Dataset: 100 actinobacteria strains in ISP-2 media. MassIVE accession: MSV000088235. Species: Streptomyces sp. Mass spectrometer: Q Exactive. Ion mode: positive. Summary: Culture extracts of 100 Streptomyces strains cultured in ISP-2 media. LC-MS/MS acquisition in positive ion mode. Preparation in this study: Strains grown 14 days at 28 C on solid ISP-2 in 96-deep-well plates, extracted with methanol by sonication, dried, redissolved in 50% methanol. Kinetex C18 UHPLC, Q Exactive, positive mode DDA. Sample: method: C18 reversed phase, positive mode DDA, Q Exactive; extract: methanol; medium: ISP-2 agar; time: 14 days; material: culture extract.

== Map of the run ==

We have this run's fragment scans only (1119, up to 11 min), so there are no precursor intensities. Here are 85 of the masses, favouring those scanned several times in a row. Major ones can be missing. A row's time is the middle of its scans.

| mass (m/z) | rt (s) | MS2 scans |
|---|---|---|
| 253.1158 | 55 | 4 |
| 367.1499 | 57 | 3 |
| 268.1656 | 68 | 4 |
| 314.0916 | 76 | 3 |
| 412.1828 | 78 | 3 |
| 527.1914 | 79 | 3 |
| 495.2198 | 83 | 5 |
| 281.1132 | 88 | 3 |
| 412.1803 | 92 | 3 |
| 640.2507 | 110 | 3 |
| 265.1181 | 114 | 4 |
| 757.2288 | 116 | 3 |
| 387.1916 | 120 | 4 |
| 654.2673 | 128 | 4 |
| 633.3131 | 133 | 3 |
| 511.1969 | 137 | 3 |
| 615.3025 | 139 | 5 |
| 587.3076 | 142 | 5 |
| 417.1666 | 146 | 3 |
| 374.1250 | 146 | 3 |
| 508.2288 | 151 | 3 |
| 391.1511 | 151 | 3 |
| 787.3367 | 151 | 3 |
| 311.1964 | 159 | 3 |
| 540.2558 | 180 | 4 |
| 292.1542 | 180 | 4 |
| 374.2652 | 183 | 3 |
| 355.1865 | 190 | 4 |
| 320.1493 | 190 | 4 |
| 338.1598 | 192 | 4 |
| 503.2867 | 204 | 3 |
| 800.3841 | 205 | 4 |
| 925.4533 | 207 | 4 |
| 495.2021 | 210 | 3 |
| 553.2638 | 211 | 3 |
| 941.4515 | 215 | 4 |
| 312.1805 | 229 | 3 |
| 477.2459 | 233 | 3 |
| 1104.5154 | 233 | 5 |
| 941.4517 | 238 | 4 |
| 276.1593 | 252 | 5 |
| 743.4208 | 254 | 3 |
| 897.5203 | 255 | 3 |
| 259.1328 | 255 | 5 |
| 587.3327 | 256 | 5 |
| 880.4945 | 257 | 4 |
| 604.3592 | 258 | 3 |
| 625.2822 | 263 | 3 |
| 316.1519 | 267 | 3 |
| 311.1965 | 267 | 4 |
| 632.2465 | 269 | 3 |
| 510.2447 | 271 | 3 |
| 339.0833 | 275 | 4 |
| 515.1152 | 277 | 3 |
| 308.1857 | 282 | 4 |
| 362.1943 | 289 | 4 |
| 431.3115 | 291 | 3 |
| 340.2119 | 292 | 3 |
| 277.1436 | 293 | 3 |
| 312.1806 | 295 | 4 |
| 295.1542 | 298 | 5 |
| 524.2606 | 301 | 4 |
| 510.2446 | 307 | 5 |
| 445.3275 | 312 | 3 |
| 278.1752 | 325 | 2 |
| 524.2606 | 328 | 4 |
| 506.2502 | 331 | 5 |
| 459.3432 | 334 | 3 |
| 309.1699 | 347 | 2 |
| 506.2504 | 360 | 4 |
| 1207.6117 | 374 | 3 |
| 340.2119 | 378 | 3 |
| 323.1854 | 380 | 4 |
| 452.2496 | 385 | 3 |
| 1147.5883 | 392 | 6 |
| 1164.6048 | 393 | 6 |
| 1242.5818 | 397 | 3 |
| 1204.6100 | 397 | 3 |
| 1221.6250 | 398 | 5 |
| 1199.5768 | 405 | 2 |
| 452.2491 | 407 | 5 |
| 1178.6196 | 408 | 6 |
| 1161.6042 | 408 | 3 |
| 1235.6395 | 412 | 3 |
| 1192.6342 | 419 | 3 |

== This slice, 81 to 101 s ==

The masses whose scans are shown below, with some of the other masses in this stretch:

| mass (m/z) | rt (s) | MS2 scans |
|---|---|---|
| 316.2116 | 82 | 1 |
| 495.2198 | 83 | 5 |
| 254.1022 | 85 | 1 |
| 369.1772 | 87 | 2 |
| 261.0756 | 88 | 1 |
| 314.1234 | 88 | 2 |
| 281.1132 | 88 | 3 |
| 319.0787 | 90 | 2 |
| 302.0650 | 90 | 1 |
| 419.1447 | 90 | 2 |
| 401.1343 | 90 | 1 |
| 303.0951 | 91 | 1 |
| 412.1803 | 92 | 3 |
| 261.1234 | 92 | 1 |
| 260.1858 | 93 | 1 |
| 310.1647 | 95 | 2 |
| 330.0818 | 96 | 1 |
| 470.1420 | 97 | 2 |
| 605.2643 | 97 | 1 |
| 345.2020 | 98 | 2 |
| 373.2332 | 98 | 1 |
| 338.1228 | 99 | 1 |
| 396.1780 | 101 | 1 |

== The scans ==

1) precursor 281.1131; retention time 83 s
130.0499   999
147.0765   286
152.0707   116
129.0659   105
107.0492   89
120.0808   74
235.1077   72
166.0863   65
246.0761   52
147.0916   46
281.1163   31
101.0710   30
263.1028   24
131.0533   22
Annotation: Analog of FA 9:4 amide of glutamine; mass difference +1.9793, +O -CH2. 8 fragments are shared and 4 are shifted. Likely C13H16N2O5, observed as [M+H]+. The formula is firmer than the structure.
Fragment ions: m/z 281.1163 precursor; m/z 263.1028 C13H15N2O4+; m/z 235.1077 C12H15N2O3+; m/z 152.0707 C8H10NO2+; m/z 147.0765 C5H11N2O3+; m/z 130.0499 C5H8NO3+; m/z 129.0659 C5H9N2O2+; m/z 120.0808 C8H10N+; m/z 107.0492 C7H7O+; m/z 101.0710 C4H9N2O+

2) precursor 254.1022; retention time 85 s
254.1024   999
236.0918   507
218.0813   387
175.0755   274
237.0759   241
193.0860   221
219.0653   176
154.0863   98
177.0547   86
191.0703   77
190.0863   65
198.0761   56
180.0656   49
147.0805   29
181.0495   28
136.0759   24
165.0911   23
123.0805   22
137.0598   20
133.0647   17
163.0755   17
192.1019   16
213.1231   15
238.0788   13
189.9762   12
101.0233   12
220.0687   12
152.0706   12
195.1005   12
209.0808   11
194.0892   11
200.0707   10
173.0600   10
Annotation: The ion is C12H16NO5+. Confidence 1.00.
Fragment ions: m/z 254.1024 precursor; m/z 237.0759 C12H13O5+; m/z 236.0918 C12H14NO4+; m/z 219.0653 C12H11O4+; m/z 218.0813 C12H12NO3+; m/z 198.0761 C9H12NO4+; m/z 193.0860 C11H13O3+; m/z 191.0703 C11H11O3+; m/z 190.0863 C11H12NO2+; m/z 181.0495 C9H9O4+; m/z 180.0656 C9H10NO3+; m/z 177.0547 C10H9O3+; m/z 175.0755 C11H11O2+; m/z 165.0911 C10H13O2+; m/z 154.0863 C8H12NO2+; m/z 147.0805 C10H11O+; m/z 136.0759 C8H10NO+; m/z 123.0805 C8H11O+

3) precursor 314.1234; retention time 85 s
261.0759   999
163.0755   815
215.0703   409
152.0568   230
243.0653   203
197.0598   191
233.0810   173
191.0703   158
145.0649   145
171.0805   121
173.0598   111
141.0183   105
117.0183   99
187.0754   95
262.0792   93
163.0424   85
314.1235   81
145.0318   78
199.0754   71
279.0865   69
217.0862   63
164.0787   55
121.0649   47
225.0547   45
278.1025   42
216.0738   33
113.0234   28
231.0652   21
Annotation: The ion is C14H20NO7+. Confidence 0.99.
Fragment ions: m/z 314.1235 precursor; m/z 279.0865 C14H15O6+; m/z 278.1025 C14H16NO5+; m/z 261.0759 C14H13O5+; m/z 243.0653 C14H11O4+; m/z 233.0810 C13H13O4+; m/z 225.0547 C14H9O3+; m/z 217.0862 C13H13O3+; m/z 215.0703 C13H11O3+; m/z 199.0754 C13H11O2+; m/z 197.0598 C13H9O2+; m/z 191.0703 C11H11O3+; m/z 187.0754 C12H11O2+; m/z 173.0598 C11H9O2+; m/z 171.0805 C12H11O+; m/z 163.0755 C10H11O2+; m/z 145.0649 C10H9O+; m/z 141.0183 C6H5O4+; m/z 121.0649 C8H9O+; m/z 117.0183 C4H5O4+

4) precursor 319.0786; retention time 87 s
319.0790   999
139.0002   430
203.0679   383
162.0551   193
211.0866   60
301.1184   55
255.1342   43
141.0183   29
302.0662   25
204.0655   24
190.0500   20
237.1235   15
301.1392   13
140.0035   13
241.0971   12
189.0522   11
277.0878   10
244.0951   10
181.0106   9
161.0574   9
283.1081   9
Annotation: The ion is C14H16NaO7+. This ion alone may not settle the call. Confidence 0.97.
Fragment ions: m/z 319.0790 precursor; m/z 203.0679 C10H12NaO3+; m/z 141.0183 C6H5O4+; m/z 139.0002 C4H4NaO4+

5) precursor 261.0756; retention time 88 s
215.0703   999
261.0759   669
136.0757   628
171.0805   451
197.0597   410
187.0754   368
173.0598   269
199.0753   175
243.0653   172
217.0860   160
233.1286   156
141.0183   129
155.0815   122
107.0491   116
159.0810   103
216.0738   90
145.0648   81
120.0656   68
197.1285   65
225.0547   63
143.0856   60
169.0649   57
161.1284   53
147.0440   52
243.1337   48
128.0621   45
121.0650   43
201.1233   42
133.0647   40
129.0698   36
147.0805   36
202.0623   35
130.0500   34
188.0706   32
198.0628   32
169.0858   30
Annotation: The ion is C14H13O5+. Confidence 0.99.
Fragment ions: m/z 261.0759 precursor; m/z 243.0653 C14H11O4+; m/z 225.0547 C14H9O3+; m/z 217.0860 C13H13O3+; m/z 215.0703 C13H11O3+; m/z 199.0753 C13H11O2+; m/z 197.0597 C13H9O2+; m/z 187.0754 C12H11O2+; m/z 173.0598 C11H9O2+; m/z 171.0805 C12H11O+; m/z 169.0649 C12H9O+; m/z 159.0810 C11H11O+; m/z 147.0440 C9H7O2+; m/z 145.0648 C10H9O+; m/z 143.0856 C11H11+; m/z 141.0183 C6H5O4+; m/z 133.0647 C9H9O+; m/z 121.0650 C8H9O+; m/z 107.0491 C7H7O+

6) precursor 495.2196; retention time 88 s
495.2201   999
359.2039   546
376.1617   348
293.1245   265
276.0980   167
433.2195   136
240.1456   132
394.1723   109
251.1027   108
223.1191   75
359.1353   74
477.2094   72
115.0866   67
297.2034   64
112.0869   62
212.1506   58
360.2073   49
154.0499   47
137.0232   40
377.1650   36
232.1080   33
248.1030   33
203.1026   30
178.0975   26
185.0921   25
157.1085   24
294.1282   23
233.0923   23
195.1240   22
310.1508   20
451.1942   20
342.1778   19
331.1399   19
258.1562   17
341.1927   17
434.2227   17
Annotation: Ion C21H31N6O8+, likely [M+H]+ of C21H30N6O8; structure open. Confidence 1.00. Class: Carboxylic acids and derivatives.
Fragment ions: m/z 495.2201 precursor; m/z 477.2094 C21H29N6O7+; m/z 433.2195 C20H29N6O5+; m/z 394.1723 C17H24N5O6+; m/z 376.1617 C17H22N5O5+; m/z 359.2039 C14H27N6O5+; m/z 359.1353 C17H19N4O5+; m/z 276.0980 C13H14N3O4+; m/z 248.1030 C12H14N3O3+; m/z 240.1456 C10H18N5O2+; m/z 233.0923 C12H13N2O3+; m/z 232.1080 C12H14N3O2+; m/z 223.1191 C10H15N4O2+; m/z 212.1506 C9H18N5O+; m/z 203.1026 C8H15N2O4+; m/z 185.0921 C8H13N2O3+; m/z 178.0975 C9H12N3O+; m/z 157.1085 C6H13N4O+; m/z 154.0499 C7H8NO3+; m/z 137.0232 C7H5O3+; m/z 115.0866 C5H11N2O+; m/z 112.0869 C5H10N3+

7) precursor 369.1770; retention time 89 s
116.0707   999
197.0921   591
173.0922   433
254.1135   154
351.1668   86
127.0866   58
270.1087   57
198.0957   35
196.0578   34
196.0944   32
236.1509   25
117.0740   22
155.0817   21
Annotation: Tentative composition C16H25N4O6+. Confidence 0.85.
Fragment ions: m/z 351.1668 C16H23N4O5+; m/z 270.1087 C11H16N3O5+; m/z 254.1135 C11H16N3O4+; m/z 197.0921 C9H13N2O3+; m/z 173.0922 C7H13N2O3+; m/z 127.0866 C6H11N2O+; m/z 116.0707 C5H10NO2+

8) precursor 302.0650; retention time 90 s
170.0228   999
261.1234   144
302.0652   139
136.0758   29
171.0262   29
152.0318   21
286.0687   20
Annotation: Tentatively 2-Chloroadenosine, Nc1nc(Cl)nc2c1ncn2C1OC(CO)C(O)C1O (C10H12ClN5O4, [M+H]+). Confidence 0.56.
Fragment ions: m/z 302.0652 precursor; m/z 170.0228 C5H5ClN5+
Ranked candidates for C10H12ClN5O4 [M+H]+: 2-Chloroadenosine, Nc1nc(Cl)nc2c1ncn2C1OC(CO)C(O)C1O (0.56); 9-(b-Arabinofuranosyl)-8-chloroadenine, Nc1ncnc2c1nc(Cl)n2C1OC(CO)C(O)C1O (0.12); other (0.32)

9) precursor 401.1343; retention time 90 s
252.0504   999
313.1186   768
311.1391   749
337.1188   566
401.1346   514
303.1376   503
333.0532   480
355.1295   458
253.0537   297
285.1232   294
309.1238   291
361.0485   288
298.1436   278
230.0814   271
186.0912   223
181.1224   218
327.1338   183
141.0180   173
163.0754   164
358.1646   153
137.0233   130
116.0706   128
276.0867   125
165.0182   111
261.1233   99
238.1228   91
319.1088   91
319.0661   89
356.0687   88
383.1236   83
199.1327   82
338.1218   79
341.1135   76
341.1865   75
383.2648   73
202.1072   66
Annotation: Tentative composition C20H21N2O7+. Confidence 0.84.
Fragment ions: m/z 401.1346 precursor; m/z 383.1236 C20H19N2O6+; m/z 355.1295 C19H19N2O5+; m/z 341.1135 C18H17N2O5+; m/z 337.1188 C19H17N2O4+; m/z 327.1338 C18H19N2O4+; m/z 319.1088 C19H15N2O3+; m/z 313.1186 C17H17N2O4+; m/z 311.1391 C18H19N2O3+; m/z 309.1238 C18H17N2O3+; m/z 298.1436 C18H20NO3+; m/z 285.1232 C16H17N2O3+; m/z 276.0867 C14H14NO5+; m/z 261.1233 C14H17N2O3+; m/z 252.0504 C11H10NO6+; m/z 238.1228 C16H16NO+; m/z 230.0814 C13H12NO3+; m/z 186.0912 C12H12NO+; m/z 165.0182 C8H5O4+; m/z 163.0754 C10H11O2+; m/z 141.0180 C6H5O4+; m/z 137.0233 C7H5O3+; m/z 116.0706 C5H10NO2+

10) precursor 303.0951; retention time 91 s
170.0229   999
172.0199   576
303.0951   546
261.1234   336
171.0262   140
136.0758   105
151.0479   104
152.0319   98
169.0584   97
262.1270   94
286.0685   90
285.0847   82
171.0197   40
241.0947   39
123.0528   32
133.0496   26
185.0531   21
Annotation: Appears at about the same time as scan 1, and together they fit one molecule, C13H16N2O5, as [M+H]+ there and [M+Na]+ here. The ion is then C13H16N2NaO5+.
Fragment ions: m/z 303.0951 precursor; m/z 286.0685 C13H13NNaO5+; m/z 285.0847 C13H14N2NaO4+; m/z 169.0584 C5H10N2NaO3+; m/z 152.0319 C5H7NNaO3+; m/z 151.0479 C5H8N2NaO2+; m/z 136.0758 C8H10NO+

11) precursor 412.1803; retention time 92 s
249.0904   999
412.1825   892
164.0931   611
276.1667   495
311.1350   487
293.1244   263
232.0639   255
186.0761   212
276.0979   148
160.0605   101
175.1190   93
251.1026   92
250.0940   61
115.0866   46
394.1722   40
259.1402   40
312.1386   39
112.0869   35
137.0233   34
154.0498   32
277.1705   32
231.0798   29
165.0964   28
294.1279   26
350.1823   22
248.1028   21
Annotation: Ion C17H26N5O7+, likely [M+H]+ of C17H25N5O7; structure open. A better scan would help confirm this. Confidence 0.81.
Fragment ions: m/z 412.1825 precursor; m/z 394.1722 C17H24N5O6+; m/z 311.1350 C13H19N4O5+; m/z 293.1244 C13H17N4O4+; m/z 276.1667 C10H22N5O4+; m/z 276.0979 C13H14N3O4+; m/z 251.1026 C12H15N2O4+; m/z 249.0904 C15H11N3O+•; m/z 232.0639 C15H8N2O+•; m/z 186.0761 C8H12NO4+; m/z 175.1190 C6H15N4O2+; m/z 164.0931 C7H10N5+; m/z 160.0605 C6H10NO4+; m/z 115.0866 C5H11N2O+
Ranked candidates for C17H25N5O7 [M+H]+: Benarthin, CC(O)C(NC(=O)C(CCCNC(=N)N)NC(=O)c1cccc(O)c1O)C(=O)O (0.38); other (0.62)

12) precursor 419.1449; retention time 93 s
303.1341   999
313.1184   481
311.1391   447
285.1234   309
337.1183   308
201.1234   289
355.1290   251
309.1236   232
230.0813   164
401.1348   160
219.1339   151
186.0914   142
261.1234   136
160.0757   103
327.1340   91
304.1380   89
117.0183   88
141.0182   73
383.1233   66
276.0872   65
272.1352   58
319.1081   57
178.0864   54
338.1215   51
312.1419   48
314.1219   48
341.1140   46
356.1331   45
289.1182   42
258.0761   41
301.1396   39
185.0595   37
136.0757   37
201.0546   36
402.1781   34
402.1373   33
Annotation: Ion C20H23N2O8+, likely [M+H]+ of C20H22N2O8; structure open. Confidence 0.84.
Fragment ions: m/z 401.1348 C20H21N2O7+; m/z 383.1233 C20H19N2O6+; m/z 355.1290 C19H19N2O5+; m/z 341.1140 C18H17N2O5+; m/z 337.1183 C19H17N2O4+; m/z 327.1340 C18H19N2O4+; m/z 319.1081 C19H15N2O3+; m/z 313.1184 C17H17N2O4+; m/z 311.1391 C18H19N2O3+; m/z 309.1236 C18H17N2O3+; m/z 303.1341 C16H19N2O4+; m/z 289.1182 C15H17N2O4+; m/z 285.1234 C16H17N2O3+; m/z 276.0872 C14H14NO5+; m/z 261.1234 C14H17N2O3+; m/z 258.0761 C14H12NO4+; m/z 230.0813 C13H12NO3+; m/z 201.1234 C9H17N2O3+; m/z 186.0914 C12H12NO+; m/z 178.0864 C10H12NO2+; m/z 160.0757 C10H10NO+; m/z 141.0182 C6H5O4+; m/z 117.0183 C4H5O4+

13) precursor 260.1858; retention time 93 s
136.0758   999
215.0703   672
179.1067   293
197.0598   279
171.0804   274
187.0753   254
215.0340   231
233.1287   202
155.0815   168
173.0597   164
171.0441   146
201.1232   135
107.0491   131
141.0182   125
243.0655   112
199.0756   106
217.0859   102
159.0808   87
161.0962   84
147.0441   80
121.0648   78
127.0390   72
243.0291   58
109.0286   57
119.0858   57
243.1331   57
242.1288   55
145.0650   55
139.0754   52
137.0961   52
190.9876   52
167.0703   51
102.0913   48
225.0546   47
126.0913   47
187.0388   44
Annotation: Tentative composition C13H26NO4+. Some main peaks are unassigned, so the spectrum may be mixed.

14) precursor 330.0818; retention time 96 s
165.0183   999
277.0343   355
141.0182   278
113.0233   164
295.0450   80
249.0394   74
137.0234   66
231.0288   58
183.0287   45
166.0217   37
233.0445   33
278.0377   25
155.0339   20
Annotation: Ion C13H16NO9+, likely [M+NH4]+ of C13H12O9; structure open. Confidence 0.99.
Fragment ions: m/z 295.0450 C13H11O8+; m/z 277.0343 C13H9O7+; m/z 249.0394 C12H9O6+; m/z 231.0288 C12H7O5+; m/z 183.0287 C8H7O5+; m/z 165.0183 C8H5O4+; m/z 141.0182 C6H5O4+; m/z 137.0234 C7H5O3+; m/z 113.0233 C5H5O3+

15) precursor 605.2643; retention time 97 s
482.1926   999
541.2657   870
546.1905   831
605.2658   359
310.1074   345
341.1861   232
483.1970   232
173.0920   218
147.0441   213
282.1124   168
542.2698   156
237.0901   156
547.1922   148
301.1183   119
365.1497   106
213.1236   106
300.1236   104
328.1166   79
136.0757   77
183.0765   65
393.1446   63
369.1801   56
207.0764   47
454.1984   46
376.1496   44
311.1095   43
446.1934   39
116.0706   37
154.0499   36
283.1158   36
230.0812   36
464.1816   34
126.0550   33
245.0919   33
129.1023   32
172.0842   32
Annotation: Losses from the precursor: C3H9N to 546.1905. Fragments with one fitting formula: 173.0920 C7H13N2O3+. Ranked ion formulas (unconfirmed): C35H39F2N2O3S+ 0.36. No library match.

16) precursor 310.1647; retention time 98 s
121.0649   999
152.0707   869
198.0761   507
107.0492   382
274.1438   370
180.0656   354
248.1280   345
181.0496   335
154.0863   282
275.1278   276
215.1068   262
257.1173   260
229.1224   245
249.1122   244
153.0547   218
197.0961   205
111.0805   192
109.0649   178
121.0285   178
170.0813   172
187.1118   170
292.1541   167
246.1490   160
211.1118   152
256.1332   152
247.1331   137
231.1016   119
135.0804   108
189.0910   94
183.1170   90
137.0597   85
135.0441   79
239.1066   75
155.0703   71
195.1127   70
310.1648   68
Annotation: The ion is C16H24NO5+. Confidence 1.00.
Fragment ions: m/z 310.1648 precursor; m/z 292.1541 C16H22NO4+; m/z 275.1278 C16H19O4+; m/z 274.1438 C16H20NO3+; m/z 257.1173 C16H17O3+; m/z 256.1332 C16H18NO2+; m/z 249.1122 C14H17O4+; m/z 248.1280 C14H18NO3+; m/z 247.1331 C15H19O3+; m/z 246.1490 C15H20NO2+; m/z 239.1066 C16H15O2+; m/z 231.1016 C14H15O3+; m/z 229.1224 C15H17O2+; m/z 215.1068 C14H15O2+; m/z 211.1118 C15H15O+; m/z 198.0761 C9H12NO4+; m/z 197.0961 C14H13O+; m/z 189.0910 C12H13O2+; m/z 187.1118 C13H15O+; m/z 183.1170 C14H15+; m/z 181.0496 C9H9O4+; m/z 180.0656 C9H10NO3+; m/z 170.0813 C8H12NO3+; m/z 155.0703 C8H11O3+; m/z 154.0863 C8H12NO2+; m/z 153.0547 C8H9O3+; m/z 152.0707 C8H10NO2+; m/z 137.0597 C8H9O2+; m/z 135.0804 C9H11O+; m/z 135.0441 C8H7O2+; m/z 121.0649 C8H9O+; m/z 121.0285 C7H5O2+; m/z 111.0805 C7H11O+; m/z 109.0649 C7H9O+; m/z 107.0492 C7H7O+

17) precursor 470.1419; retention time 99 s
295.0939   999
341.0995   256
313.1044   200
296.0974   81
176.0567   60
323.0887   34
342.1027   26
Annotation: Ion C20H20N7O7+, likely [M+H]+ of C20H19N7O7; structure open. Confidence 0.98. Class: Carboxylic acids and derivatives.
Fragment ions: m/z 341.0995 C15H13N6O4+; m/z 176.0567 C7H6N5O+
Ranked candidates for C20H19N7O7 [M+H]+: N=c1nc(O)c2nc(CN(C=O)c3ccc(C(=O)NC(CCC(=O)O)C(=O)O)cc3)cnc2[nH]1 (0.45); other (0.55)

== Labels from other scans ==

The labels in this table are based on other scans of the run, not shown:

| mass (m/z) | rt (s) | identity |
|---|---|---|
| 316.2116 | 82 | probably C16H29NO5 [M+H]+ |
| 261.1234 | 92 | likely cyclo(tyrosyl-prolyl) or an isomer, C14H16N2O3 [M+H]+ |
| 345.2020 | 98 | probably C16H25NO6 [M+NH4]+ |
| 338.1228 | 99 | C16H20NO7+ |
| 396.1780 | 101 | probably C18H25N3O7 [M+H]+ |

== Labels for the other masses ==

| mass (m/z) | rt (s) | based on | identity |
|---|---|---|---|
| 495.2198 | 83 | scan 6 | probably C21H30N6O8 [M+H]+ |
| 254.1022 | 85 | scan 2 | C12H16NO5+ |
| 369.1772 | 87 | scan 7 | tentatively C16H25N4O6+ |
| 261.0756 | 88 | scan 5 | C14H13O5+ |
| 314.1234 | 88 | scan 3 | C14H20NO7+ |
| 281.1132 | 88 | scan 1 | probably C13H16N2O5 [M+H]+ |
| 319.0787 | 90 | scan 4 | probably C14H16NaO7+ |
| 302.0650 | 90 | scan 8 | tentatively 2-Chloroadenosine, C10H12ClN5O4 [M+H]+ |
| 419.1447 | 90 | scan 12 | probably C20H22N2O8 [M+H]+ |
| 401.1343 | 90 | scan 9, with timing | probably [M+H-H2O]+ of the molecule that gives 419.1447 (C20H22N2O8) |
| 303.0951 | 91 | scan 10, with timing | probably [M+Na]+ of the molecule that gives 281.1132 (C13H16N2O5) |
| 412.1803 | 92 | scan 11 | probably C17H25N5O7 [M+H]+ |
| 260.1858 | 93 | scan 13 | tentatively C13H26NO4+ (the spectrum may be mixed) |
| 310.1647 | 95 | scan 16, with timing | probably [M+H-H2O]+ of the molecule that gives 345.2020 (C16H25NO6) |
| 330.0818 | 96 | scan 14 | probably C13H12O9 [M+NH4]+ |
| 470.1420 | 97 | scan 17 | probably C20H19N7O7 [M+H]+ |
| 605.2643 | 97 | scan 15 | not assigned |
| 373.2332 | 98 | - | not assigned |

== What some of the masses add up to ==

- At 88 s, 2 masses probably come from one molecule, C13H16N2O5: 281.1132 [M+H]+ and 303.0951 [M+Na]+.
- At 90 s, 2 masses probably come from one molecule, C20H22N2O8: 419.1447 [M+H]+ and 401.1343 [M+H-H2O]+.
- At 98 s, 2 masses probably come from one molecule, C16H25NO6: 345.2020 [M+NH4]+ and 310.1647 [M+H-H2O]+.